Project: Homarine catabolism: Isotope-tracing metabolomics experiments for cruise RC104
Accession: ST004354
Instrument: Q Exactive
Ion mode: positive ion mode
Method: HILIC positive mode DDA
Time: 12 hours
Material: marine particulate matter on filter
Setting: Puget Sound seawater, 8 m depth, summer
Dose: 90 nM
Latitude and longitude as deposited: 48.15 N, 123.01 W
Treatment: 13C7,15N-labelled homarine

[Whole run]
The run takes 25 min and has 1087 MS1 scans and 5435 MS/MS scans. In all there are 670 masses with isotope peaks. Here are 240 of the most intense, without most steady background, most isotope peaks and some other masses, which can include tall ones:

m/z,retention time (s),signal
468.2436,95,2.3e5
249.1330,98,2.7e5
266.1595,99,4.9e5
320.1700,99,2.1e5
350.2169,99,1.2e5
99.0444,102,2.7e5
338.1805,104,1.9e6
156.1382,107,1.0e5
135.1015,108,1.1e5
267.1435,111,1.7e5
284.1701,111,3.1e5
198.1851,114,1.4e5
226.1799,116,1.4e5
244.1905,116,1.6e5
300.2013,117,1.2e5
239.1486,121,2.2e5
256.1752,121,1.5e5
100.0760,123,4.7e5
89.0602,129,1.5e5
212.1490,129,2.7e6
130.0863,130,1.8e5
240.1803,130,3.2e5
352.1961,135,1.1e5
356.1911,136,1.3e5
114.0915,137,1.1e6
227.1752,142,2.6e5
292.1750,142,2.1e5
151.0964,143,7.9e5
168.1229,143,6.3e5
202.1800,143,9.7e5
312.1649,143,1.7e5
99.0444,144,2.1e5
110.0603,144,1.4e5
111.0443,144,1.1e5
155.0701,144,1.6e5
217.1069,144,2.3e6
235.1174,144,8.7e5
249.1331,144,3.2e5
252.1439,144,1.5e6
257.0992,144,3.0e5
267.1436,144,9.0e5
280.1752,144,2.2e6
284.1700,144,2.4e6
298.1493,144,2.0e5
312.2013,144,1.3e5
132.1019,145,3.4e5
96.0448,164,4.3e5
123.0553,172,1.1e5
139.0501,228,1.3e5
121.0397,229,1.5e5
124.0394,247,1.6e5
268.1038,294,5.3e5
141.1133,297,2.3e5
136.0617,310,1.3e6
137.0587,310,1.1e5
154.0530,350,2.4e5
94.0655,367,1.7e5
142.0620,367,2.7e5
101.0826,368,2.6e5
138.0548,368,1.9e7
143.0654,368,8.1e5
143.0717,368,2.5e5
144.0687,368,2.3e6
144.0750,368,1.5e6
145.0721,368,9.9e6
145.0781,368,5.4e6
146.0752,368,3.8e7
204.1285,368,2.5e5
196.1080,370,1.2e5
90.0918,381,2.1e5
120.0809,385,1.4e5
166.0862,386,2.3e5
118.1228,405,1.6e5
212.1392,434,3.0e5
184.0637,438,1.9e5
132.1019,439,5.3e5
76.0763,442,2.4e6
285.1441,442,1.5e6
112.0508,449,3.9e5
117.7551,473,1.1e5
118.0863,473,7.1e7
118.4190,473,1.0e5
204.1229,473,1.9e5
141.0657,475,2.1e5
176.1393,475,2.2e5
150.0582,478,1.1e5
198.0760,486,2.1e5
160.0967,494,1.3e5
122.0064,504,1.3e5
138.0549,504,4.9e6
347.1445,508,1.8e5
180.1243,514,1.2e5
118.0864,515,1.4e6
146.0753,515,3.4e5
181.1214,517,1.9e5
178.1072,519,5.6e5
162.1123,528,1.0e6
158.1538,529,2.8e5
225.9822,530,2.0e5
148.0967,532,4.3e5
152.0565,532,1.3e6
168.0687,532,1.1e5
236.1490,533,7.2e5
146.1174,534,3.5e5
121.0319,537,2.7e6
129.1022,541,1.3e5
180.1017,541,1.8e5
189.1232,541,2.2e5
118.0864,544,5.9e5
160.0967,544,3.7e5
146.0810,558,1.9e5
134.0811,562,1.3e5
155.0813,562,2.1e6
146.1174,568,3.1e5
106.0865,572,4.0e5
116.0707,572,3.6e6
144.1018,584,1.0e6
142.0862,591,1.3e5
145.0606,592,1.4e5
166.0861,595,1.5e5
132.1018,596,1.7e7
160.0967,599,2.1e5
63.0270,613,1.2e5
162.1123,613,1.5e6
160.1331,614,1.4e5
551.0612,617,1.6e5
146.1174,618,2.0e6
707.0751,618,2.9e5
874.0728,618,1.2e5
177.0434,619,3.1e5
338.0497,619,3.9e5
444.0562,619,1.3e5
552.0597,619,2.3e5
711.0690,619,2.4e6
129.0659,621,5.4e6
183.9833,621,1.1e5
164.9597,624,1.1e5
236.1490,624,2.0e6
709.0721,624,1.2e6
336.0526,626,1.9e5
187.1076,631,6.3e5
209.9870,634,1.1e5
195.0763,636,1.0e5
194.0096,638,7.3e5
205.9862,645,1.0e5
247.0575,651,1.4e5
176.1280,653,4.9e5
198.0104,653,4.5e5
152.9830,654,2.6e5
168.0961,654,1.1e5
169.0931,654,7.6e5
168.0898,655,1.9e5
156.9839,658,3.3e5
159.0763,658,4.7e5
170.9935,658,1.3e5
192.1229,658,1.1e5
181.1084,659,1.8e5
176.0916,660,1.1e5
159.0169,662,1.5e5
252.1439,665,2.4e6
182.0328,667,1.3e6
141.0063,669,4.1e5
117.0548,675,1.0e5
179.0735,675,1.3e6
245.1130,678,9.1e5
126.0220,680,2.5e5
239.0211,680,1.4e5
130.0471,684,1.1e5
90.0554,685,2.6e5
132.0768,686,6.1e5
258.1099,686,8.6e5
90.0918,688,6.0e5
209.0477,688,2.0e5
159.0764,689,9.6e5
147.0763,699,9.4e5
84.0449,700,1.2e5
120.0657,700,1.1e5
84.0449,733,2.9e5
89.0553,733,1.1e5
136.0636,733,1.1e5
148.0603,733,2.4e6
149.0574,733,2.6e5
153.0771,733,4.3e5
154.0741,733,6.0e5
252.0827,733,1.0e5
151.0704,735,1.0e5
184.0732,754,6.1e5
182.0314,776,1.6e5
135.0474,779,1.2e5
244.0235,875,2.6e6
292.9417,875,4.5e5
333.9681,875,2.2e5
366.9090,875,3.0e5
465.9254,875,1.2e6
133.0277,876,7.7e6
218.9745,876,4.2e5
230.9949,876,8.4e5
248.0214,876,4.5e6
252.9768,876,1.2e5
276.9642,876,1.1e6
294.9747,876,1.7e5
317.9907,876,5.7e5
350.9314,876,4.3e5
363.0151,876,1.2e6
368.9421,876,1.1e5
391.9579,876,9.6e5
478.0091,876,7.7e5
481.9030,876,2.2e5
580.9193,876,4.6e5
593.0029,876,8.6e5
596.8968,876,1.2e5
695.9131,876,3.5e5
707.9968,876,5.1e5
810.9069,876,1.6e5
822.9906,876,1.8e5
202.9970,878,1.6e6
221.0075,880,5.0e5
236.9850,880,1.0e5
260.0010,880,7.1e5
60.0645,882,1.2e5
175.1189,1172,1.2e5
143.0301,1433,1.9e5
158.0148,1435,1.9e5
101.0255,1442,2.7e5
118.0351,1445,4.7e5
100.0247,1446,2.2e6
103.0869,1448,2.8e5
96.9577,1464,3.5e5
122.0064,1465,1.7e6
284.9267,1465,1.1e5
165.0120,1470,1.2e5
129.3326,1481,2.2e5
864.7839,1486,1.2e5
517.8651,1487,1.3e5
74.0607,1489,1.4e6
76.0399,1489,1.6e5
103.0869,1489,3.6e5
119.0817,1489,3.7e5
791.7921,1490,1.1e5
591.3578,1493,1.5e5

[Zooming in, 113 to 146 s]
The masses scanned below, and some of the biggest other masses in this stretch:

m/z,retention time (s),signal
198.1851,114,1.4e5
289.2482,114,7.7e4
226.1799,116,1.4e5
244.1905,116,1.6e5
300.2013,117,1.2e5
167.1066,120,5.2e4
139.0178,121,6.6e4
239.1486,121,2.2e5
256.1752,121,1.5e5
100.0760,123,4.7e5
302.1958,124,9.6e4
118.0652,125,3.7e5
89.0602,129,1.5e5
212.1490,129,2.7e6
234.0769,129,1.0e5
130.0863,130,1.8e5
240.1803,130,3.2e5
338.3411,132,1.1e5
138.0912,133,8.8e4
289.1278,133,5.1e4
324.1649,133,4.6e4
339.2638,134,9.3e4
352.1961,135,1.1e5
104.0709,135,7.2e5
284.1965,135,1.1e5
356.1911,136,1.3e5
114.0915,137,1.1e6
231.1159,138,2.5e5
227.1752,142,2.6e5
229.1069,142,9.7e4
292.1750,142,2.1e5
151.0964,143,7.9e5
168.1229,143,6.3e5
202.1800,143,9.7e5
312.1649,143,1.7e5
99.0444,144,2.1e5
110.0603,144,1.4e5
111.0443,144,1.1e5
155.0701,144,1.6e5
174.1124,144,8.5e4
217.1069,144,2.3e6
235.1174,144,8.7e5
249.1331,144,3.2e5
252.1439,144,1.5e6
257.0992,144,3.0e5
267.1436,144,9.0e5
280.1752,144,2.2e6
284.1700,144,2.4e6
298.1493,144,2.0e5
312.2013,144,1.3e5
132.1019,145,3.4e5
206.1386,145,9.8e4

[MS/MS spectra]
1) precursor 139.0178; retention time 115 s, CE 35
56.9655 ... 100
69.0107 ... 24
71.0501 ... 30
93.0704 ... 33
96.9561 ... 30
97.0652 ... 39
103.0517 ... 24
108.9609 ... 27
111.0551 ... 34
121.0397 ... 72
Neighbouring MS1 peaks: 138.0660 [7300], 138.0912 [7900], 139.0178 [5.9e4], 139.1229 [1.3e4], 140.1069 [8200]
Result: Unassigned.

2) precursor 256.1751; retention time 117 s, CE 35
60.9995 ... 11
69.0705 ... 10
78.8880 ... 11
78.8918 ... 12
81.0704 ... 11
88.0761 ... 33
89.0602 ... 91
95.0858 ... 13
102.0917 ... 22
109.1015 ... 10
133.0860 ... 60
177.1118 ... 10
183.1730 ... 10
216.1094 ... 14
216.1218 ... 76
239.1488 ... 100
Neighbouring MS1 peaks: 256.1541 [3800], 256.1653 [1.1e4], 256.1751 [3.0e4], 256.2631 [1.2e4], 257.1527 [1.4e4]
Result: Best ion formula, uncertain: C10H26NO6+. (p = 0.61) The spectrum may be mixed.
Ranked candidates for C10H22O6 [M+NH4]+:
  pentaethylene glycol, OCCOCCOCCOCCOCCO 13%
  something else 87%
Assigned peaks:
  239.1488: C10H23O6+ (NH3 lost)
  177.1118: C8H17O4+
  133.0860: C6H13O3+
  109.1015: C8H13+
  102.0917: C5H12NO+
  95.0858: C7H11+
  89.0602: C4H9O2+
  88.0761: C4H10NO+
  81.0704: C6H9+
  69.0705: C5H9+

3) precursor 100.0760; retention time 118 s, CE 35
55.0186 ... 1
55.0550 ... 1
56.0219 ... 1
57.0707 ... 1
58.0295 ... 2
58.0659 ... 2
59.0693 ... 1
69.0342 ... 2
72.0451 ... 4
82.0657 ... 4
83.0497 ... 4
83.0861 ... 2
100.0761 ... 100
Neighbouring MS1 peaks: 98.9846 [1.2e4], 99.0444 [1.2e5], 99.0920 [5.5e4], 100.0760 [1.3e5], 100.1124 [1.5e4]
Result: C5H10NO+; most likely C5H9NO as [M+H]+. No structure assigned. (p = 0.87).
Ranked candidates for C5H9NO [M+H]+:
  Butyl isocyanate, CCCCN=C=O 16%
  4-ethylazetidin-2-one, CCC1CC(=O)N1 7%
  something else 77%
Assigned peaks:
  100.0761: C5H10NO+ precursor
  83.0497: C5H7O+ (NH3 lost)
  82.0657: C5H8N+ (H2O lost)
  72.0451: C3H6NO+ (C2H4 lost)
  69.0342: C4H5O+ (CH5N lost)
  58.0659: C3H8N+ (C2H2O lost)
  58.0295: C2H4NO+ (C3H6 lost)
  57.0707: C4H9+ (HNCO lost)
  55.0550: C4H7+ (CH3NO lost)
  55.0186: C3H3O+ (C2H7N lost)

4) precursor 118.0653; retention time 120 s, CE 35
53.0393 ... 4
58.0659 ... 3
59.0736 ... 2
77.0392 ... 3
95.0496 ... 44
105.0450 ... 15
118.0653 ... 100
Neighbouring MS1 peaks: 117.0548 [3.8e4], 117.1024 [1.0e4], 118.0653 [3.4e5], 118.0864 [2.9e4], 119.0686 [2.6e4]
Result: Best ion formula, uncertain: C8H8N+.

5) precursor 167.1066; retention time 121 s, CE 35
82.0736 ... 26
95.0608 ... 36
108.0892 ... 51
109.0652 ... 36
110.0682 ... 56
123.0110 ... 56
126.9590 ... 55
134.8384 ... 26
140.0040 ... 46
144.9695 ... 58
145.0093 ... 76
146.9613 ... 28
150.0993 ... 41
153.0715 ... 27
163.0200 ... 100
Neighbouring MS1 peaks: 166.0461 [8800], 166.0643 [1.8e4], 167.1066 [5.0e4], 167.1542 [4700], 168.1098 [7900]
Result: Ion formula C10H15O2+; adduct and structure open. A better scan would help confirm this. Much of the strong signal is not assigned to this ion.

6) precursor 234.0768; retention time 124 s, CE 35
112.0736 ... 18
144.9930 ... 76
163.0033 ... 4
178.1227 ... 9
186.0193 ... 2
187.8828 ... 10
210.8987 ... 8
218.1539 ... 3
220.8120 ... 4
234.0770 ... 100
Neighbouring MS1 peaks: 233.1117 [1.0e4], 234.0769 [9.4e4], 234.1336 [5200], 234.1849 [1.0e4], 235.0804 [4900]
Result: Tentatively C[N+](C)(CCO)CCCS(=O)(=O)[O-] (C7H17NO4S, [M+Na]+). (p = 0.54). Likely class: Organic sulfonic acids and derivatives.
Ranked candidates for C7H17NO4S [M+Na]+:
  C[N+](C)(CCO)CCCS(=O)(=O)[O-] 54%
  something else 46%
Assigned peaks:
  234.0770: C7H17NNaO4S+ precursor
  163.0033: C3H8NaO4S+ (C4H9N lost)
  144.9930: C3H6NaO3S+ (C4H11NO lost)
  112.0736: C4H11NNaO+

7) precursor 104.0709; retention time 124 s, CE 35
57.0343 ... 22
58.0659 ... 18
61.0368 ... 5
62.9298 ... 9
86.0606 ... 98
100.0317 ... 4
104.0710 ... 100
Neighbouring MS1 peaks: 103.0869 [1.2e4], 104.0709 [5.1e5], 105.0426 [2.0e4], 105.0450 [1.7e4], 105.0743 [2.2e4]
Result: [M+H]+ of C4H9NO2, probably 3-aminoisobutanoic acid, CC(CN)C(=O)O. (p = 0.80).
Ranked candidates for C4H9NO2 [M+H]+:
  3-aminoisobutanoic acid, CC(CN)C(=O)O 80%
  something else 20%
Assigned peaks:
  104.0710: C4H10NO2+ precursor
  86.0606: C4H8NO+ (H2O lost)
  58.0659: C3H8N+ (CH2O2 lost)
  57.0343: C3H5O+ (CH5NO lost)

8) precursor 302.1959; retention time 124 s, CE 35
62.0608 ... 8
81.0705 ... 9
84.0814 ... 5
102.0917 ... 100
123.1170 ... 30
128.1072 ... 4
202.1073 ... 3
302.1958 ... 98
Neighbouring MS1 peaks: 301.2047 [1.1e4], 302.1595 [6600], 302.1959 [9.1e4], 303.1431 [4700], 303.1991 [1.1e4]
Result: Tentatively CC1(C)CC(OC(=O)CCC(=O)O)CC(C)(C)N1CCO (C15H27NO5, [M+H]+). (p = 0.64).
Ranked candidates for C15H27NO5 [M+H]+:
  CC1(C)CC(OC(=O)CCC(=O)O)CC(C)(C)N1CCO 64%
  CC1(C)CC(O)CC(C)(C)N1CCOC(=O)CCC(=O)O 5%
  CCON1C(C)(C)CC(OC(=O)CCC(=O)O)CC1(C)C 4%
  CC(O)N1C(C)(C)CC(OC(=O)CCC(=O)O)CC1(C)C 3%
  something else 24%
Assigned peaks:
  302.1958: C15H28NO5+ precursor
  128.1072: C7H14NO+
  123.1170: C9H15+
  102.0917: C5H12NO+
  84.0814: C5H10N+
  81.0705: C6H9+
  62.0608: C2H8NO+

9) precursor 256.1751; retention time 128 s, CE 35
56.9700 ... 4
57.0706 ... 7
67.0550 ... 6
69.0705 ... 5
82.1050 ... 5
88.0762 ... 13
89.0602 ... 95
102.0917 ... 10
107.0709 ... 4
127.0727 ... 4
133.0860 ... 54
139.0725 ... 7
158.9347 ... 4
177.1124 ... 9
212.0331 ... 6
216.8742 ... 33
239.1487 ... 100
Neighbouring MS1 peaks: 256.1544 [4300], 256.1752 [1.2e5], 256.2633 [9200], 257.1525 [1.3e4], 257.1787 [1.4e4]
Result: [M+NH4]+ of C10H22O6, probably pentaethylene glycol, OCCOCCOCCOCCOCCO. (p = 0.87). Likely class: Organooxygen compounds.
Ranked candidates for C10H22O6 [M+NH4]+:
  pentaethylene glycol, OCCOCCOCCOCCOCCO 87%
  something else 13%
Assigned peaks:
  239.1487: C10H23O6+ (NH3 lost)
  177.1124: C8H17O4+ (*CCOCCOCCOCCO)
  133.0860: C6H13O3+ (*CCOCCOCCO)
  107.0709: C4H11O3+ (*OCCOCCO)
  89.0602: C4H9O2+ (*CCOCCO)
  69.0705: C5H9+
  67.0550: C5H7+
  57.0706: C4H9+

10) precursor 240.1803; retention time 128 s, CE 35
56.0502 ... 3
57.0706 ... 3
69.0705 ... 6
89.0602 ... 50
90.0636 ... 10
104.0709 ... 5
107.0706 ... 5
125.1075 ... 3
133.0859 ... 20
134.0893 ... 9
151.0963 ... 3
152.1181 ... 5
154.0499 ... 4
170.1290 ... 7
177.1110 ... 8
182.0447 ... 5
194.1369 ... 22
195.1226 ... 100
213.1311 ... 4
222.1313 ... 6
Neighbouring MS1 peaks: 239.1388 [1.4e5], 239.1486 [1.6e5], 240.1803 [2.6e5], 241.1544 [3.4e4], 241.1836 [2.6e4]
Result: [M+NH4]+ of C10H22O5, probably 3,6,9,12-Tetraoxatetradecan-1-ol, CCOCCOCCOCCOCCO. (p = 0.72). Likely class: Organooxygen compounds. A better scan would help confirm this.
Ranked candidates for C10H22O5 [M+NH4]+:
  3,6,9,12-Tetraoxatetradecan-1-ol, CCOCCOCCOCCOCCO 72%
  something else 28%
Assigned peaks:
  195.1226: C8H19O5+ (C2H7N lost)
  107.0706: C4H11O3+ (*OCCOCCO)
  89.0602: C4H9O2+
  69.0705: C5H9+

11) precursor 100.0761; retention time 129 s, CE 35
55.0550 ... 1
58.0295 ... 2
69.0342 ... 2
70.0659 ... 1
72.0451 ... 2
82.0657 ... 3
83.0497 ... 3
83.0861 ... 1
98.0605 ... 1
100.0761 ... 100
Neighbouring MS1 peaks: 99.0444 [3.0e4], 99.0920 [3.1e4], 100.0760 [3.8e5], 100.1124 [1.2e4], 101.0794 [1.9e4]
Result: C5H10NO+; most likely C5H9NO as [M+H]+. No structure assigned. (p = 0.85).
Ranked candidates for C5H9NO [M+H]+:
  Butyl isocyanate, CCCCN=C=O 16%
  4-ethylazetidin-2-one, CCC1CC(=O)N1 7%
  something else 77%
Assigned peaks:
  100.0761: C5H10NO+ precursor
  83.0497: C5H7O+ (NH3 lost)
  82.0657: C5H8N+ (H2O lost)
  72.0451: C3H6NO+ (C2H4 lost)
  70.0659: C4H8N+ (CH2O lost)
  69.0342: C4H5O+ (CH5N lost)
  58.0295: C2H4NO+ (C3H6 lost)
  55.0550: C4H7+ (CH3NO lost)

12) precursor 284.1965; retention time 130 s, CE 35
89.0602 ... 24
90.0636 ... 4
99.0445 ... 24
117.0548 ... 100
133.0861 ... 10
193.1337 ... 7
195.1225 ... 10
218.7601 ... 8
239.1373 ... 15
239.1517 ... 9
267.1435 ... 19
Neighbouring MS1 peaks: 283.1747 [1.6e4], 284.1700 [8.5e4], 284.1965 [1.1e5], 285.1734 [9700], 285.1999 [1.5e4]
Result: Best ion formula, uncertain: C14H26N3O3+. A better scan would help confirm this. (p = 0.84).
Assigned peaks:
  193.1337: C11H17N2O+ (C3H9NO2 lost)
  117.0548: C5H9O3+
  99.0445: C5H7O2+

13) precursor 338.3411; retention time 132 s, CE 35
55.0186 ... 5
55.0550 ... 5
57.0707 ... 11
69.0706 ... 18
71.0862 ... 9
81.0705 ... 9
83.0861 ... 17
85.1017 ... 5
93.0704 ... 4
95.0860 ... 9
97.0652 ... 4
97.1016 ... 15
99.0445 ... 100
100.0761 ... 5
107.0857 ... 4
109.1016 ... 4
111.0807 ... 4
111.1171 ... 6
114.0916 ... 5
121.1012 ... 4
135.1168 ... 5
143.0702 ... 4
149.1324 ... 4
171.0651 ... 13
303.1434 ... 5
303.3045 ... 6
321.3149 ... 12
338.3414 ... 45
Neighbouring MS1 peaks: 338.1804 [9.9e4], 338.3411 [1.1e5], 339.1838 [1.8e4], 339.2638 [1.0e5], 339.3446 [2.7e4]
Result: Ion formula C22H44NO+; adduct and structure open.

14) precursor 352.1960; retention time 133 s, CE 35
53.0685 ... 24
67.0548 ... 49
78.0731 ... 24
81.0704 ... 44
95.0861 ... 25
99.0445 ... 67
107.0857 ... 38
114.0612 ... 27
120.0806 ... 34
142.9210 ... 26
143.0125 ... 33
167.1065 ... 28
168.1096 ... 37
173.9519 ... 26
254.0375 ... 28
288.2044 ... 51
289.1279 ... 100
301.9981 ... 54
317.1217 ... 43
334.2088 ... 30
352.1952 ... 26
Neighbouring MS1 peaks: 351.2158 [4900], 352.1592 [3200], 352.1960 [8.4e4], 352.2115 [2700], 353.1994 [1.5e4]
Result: By mass alone: 107.0857 C8H11+, 99.0445 C5H7O2+, 95.0861 C7H11+, 81.0704 C6H9+, 67.0548 C5H7+.

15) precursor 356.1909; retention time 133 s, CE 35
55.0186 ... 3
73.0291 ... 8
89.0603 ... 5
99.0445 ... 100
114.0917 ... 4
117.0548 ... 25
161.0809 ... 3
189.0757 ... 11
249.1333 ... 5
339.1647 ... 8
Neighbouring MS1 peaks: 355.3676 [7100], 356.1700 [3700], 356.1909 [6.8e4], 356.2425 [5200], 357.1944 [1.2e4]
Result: C14H30NO9+; most likely C14H26O9 as [M+NH4]+. No structure assigned. (p = 0.97). Likely class: Carboxylic acids and derivatives.
Assigned peaks:
  249.1333: C11H21O6+
  189.0757: C8H13O5+
  117.0548: C5H9O3+
  99.0445: C5H7O2+
  89.0603: C4H9O2+
  73.0291: C3H5O2+

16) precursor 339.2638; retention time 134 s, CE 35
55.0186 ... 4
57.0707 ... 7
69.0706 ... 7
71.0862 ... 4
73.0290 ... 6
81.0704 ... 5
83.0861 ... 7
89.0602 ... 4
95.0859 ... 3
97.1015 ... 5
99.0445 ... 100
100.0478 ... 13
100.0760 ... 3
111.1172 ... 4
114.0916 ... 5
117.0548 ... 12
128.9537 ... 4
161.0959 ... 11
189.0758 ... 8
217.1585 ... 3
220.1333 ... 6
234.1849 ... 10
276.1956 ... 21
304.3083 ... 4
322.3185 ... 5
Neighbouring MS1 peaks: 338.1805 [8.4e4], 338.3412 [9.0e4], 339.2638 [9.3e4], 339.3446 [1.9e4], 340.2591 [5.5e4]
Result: By mass alone: 117.0548 C5H9O3+, 99.0445 C5H7O2+, 97.1015 C7H13+, 83.0861 C6H11+, 73.0290 C3H5O2+. Tentative formulas, best first: C19H35N2O3+ 0.50.

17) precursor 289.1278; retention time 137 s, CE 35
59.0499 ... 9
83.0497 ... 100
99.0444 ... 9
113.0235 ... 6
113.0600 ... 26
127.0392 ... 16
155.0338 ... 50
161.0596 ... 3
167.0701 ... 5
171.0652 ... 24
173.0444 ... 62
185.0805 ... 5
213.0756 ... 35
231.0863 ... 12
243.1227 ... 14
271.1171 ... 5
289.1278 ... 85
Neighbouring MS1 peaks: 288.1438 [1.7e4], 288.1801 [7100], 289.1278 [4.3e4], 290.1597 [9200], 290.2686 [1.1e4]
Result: C13H21O7+; most likely C13H20O7 as [M+H]+. No structure assigned. (p = 0.71).
Ranked candidates for C13H20O7 [M+H]+:
  CC1(C)OCC(C2OC(=O)C3(CO)OC(C)(C)OC23)O1 20%
  CC1(C)OC2OC(COC=O)C3OC(C)(C)OC3C2O1 8%
  CC1(C)OCC(C2OC(=O)C(O)C3OC(C)(C)OC23)O1 7%
  something else 65%
Assigned peaks:
  289.1278: C13H21O7+ precursor
  243.1227: C12H19O5+ (CH2O2 lost)
  231.0863: C10H15O6+ (C3H6O lost)
  213.0756: C10H13O5+ (C3H8O2 lost)
  185.0805: C9H13O4+
  173.0444: C7H9O5+
  171.0652: C8H11O4+
  167.0701: C9H11O3+
  155.0338: C7H7O4+
  127.0392: C6H7O3+
  113.0600: C6H9O2+
  113.0235: C5H5O3+
  99.0444: C5H7O2+
  83.0497: C5H7O+
  59.0499: C3H7O+

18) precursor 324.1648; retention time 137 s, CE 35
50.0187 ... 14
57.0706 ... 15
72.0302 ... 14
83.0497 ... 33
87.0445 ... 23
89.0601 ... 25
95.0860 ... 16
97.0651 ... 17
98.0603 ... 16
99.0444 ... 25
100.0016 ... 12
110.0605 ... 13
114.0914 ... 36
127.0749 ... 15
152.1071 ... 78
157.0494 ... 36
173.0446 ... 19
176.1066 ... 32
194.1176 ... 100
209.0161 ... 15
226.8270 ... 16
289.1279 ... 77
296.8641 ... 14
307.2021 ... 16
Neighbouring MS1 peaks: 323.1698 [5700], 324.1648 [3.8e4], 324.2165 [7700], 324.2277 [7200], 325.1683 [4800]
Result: Best ion formula, uncertain: C13H26NO8+. This ion alone may not settle the call. (p = 0.50).
Assigned peaks:
  194.1176: C11H16NO2+
  176.1066: C11H14NO+
  173.0446: C7H9O5+
  157.0494: C7H9O4+
  152.1071: C9H14NO+
  127.0749: C7H11O2+
  114.0914: C6H12NO+
  110.0605: C6H8NO+
  99.0444: C5H7O2+
  98.0603: C5H8NO+
  97.0651: C6H9O+
  95.0860: C7H11+
  89.0601: C4H9O2+
  87.0445: C4H7O2+
  83.0497: C5H7O+
  57.0706: C4H9+

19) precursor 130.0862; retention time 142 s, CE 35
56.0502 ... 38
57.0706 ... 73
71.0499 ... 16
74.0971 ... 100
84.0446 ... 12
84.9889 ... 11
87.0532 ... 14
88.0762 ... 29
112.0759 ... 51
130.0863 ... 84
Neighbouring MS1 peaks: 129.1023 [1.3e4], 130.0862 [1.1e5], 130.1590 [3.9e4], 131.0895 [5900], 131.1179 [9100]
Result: C6H12NO2+; most likely C6H11NO2 as [M+H]+. No structure assigned. (p = 0.86).
Ranked candidates for C6H11NO2 [M+H]+:
  2-iminohexanoic acid, CCCCC(=N)C(=O)O 7%
  2-imino-3-methylpentanoic acid, CCC(C)C(=N)C(=O)O 7%
  N-(2-methylpropyl)-2-oxoacetamide, CC(C)CNC(=O)C=O 6%
  something else 80%
Assigned peaks:
  130.0863: C6H12NO2+ precursor
  112.0759: C6H10NO+ (H2O lost)
  88.0762: C4H10NO+ (C2H2O lost)
  84.0446: C4H6NO+ (C2H6O lost)
  74.0971: C4H12N+ (C2O2 lost)
  71.0499: C4H7O+ (C2H5NO lost)
  57.0706: C4H9+ (C2H3NO2 lost)
  56.0502: C3H6N+ (C3H6O2 lost)

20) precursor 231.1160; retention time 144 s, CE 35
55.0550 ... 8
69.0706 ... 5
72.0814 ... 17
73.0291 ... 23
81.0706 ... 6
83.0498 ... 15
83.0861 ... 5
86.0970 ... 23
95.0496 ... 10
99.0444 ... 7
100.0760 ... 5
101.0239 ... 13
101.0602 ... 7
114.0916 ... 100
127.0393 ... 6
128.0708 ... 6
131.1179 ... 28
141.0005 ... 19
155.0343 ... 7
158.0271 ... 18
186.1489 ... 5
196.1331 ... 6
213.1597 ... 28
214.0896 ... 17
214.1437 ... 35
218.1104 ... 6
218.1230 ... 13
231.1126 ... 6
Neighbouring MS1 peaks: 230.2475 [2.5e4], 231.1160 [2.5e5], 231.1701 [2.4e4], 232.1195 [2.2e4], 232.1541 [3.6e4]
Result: C10H19N2O2S+; most likely C10H15NO2S as [M+NH4]+. No structure assigned. (p = 0.77).
Assigned peaks:
  214.0896: C10H16NO2S+ (NH3 lost)
  158.0271: C6H8NO2S+ (C4H11N lost)
  131.1179: C6H15N2O+ (C4H4OS lost)
  128.0708: C6H10NO2+
  114.0916: C6H12NO+
  101.0602: C5H9O2+
  100.0760: C5H10NO+
  99.0444: C5H7O2+
  95.0496: C6H7O+
  86.0970: C5H12N+
  83.0861: C6H11+
  83.0498: C5H7O+
  81.0706: C6H9+
  73.0291: C3H5O2+
  72.0814: C4H10N+
  69.0706: C5H9+
  55.0550: C4H7+

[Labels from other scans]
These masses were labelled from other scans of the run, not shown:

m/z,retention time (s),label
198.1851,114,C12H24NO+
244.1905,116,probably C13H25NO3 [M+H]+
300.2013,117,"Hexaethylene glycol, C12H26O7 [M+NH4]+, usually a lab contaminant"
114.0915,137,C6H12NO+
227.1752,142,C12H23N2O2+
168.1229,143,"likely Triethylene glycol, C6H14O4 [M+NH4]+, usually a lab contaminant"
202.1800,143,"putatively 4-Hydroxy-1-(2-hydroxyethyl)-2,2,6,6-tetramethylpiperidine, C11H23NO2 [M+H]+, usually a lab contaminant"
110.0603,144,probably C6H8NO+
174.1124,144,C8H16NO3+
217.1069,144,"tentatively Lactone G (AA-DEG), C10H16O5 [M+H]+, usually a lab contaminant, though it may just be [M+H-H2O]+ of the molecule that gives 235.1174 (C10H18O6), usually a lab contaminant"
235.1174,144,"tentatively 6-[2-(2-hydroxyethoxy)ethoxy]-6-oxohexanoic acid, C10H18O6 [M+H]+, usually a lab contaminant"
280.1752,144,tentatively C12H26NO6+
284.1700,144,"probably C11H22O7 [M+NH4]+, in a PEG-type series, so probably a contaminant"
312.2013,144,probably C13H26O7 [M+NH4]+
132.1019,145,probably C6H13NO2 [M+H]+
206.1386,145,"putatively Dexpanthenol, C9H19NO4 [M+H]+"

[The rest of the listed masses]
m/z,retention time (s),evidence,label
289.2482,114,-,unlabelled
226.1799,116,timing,probably [M+H-H2O]+ of the molecule that gives 244.1905 (C13H25NO3)
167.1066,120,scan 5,probably C10H15O2+ (the spectrum may be mixed)
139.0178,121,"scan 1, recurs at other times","unlabelled (perhaps background, or a peak's tail)"
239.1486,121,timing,"probably [M+H]+ of the molecule that gives 256.1752 (likely pentaethylene glycol), usually a lab contaminant"
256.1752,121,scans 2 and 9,"likely pentaethylene glycol, C10H22O6 [M+NH4]+, usually a lab contaminant"
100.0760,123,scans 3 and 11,probably C5H9NO [M+H]+
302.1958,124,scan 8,"tentatively CC1(C)CC(OC(=O)CCC(=O)O)CC(C)(C)N1CCO, C15H27NO5 [M+H]+, usually a lab contaminant"
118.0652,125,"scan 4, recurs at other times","tentatively C8H8N+ (perhaps background, or a peak's tail)"
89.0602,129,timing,"probably an in-source fragment of the molecule that gives 240.1803 (likely 3,6,9,12-Tetraoxatetradecan-1-ol), usually a lab contaminant"
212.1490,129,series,"likely an ethoxylated polymer, one of a series with steps of C2H4O"
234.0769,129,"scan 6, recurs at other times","tentatively C[N+](C)(CCO)CCCS(=O)(=O)[O-], C7H17NO4S [M+Na]+, usually a lab contaminant (perhaps background, or a peak's tail)"
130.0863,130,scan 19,probably C6H11NO2 [M+H]+
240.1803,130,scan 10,"likely 3,6,9,12-Tetraoxatetradecan-1-ol, C10H22O5 [M+NH4]+, usually a lab contaminant"
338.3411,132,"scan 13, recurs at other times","probably C22H44NO+ (perhaps background, or a peak's tail)"
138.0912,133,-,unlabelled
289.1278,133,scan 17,probably C13H20O7 [M+H]+
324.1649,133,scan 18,tentatively C13H26NO8+
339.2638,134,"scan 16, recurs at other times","unlabelled (perhaps background, or a peak's tail)"
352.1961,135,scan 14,unlabelled
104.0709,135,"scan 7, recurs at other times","likely 3-aminoisobutanoic acid, C4H9NO2 [M+H]+ (perhaps background, or a peak's tail)"
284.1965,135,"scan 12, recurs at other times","tentatively C14H26N3O3+ (perhaps background, or a peak's tail)"
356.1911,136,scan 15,probably C14H26O9 [M+NH4]+
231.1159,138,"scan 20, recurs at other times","probably C10H15NO2S [M+NH4]+ (perhaps background, or a peak's tail)"
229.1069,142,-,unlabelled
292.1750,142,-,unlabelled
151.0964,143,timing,"probably [M+H]+ of the molecule that gives 168.1229 (likely Triethylene glycol), usually a lab contaminant"
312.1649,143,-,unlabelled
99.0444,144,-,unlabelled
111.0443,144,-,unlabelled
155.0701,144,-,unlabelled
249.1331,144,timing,"probably [M+H-H2O]+ of the molecule that gives 284.1700 (C11H22O7), in a PEG-type series, so probably a contaminant"
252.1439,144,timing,"probably [M+NH4]+ of the molecule that gives 235.1174 (C10H18O6), usually a lab contaminant"
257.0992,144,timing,"probably [M+Na]+ of the molecule that gives 235.1174 (C10H18O6), usually a lab contaminant"
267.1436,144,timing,"probably [M+H]+ of the molecule that gives 284.1700 (C11H22O7), in a PEG-type series, so probably a contaminant"
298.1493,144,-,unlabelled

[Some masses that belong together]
- At 116 s, 2 masses probably come from one molecule, C13H25NO3: 244.1905 [M+H]+ and 226.1799 [M+H-H2O]+.
- At 121 s, 2 masses probably come from one molecule, likely pentaethylene glycol (C10H22O6), usually a lab contaminant: 256.1752 [M+NH4]+ and 239.1486 [M+H]+.
- At 130 s, 2 masses probably come from one molecule, likely 3,6,9,12-Tetraoxatetradecan-1-ol (C10H22O5), usually a lab contaminant: 240.1803 [M+NH4]+ and 89.0602 fragment.
- At 143 s, 2 masses probably come from one molecule, likely Triethylene glycol (C6H14O4), usually a lab contaminant: 168.1229 [M+NH4]+ and 151.0964 [M+H]+.
- At 144 s, 3 masses probably come from one molecule, tentatively 6-[2-(2-hydroxyethoxy)ethoxy]-6-oxohexanoic acid (C10H18O6), usually a lab contaminant: 235.1174 [M+H]+, 257.0992 [M+Na]+ and 252.1439 [M+NH4]+.
- At 144 s, 3 masses probably come from one molecule, C11H22O7, in a PEG-type series, so probably a contaminant: 284.1700 [M+NH4]+, 267.1436 [M+H]+ and 249.1331 [M+H-H2O]+.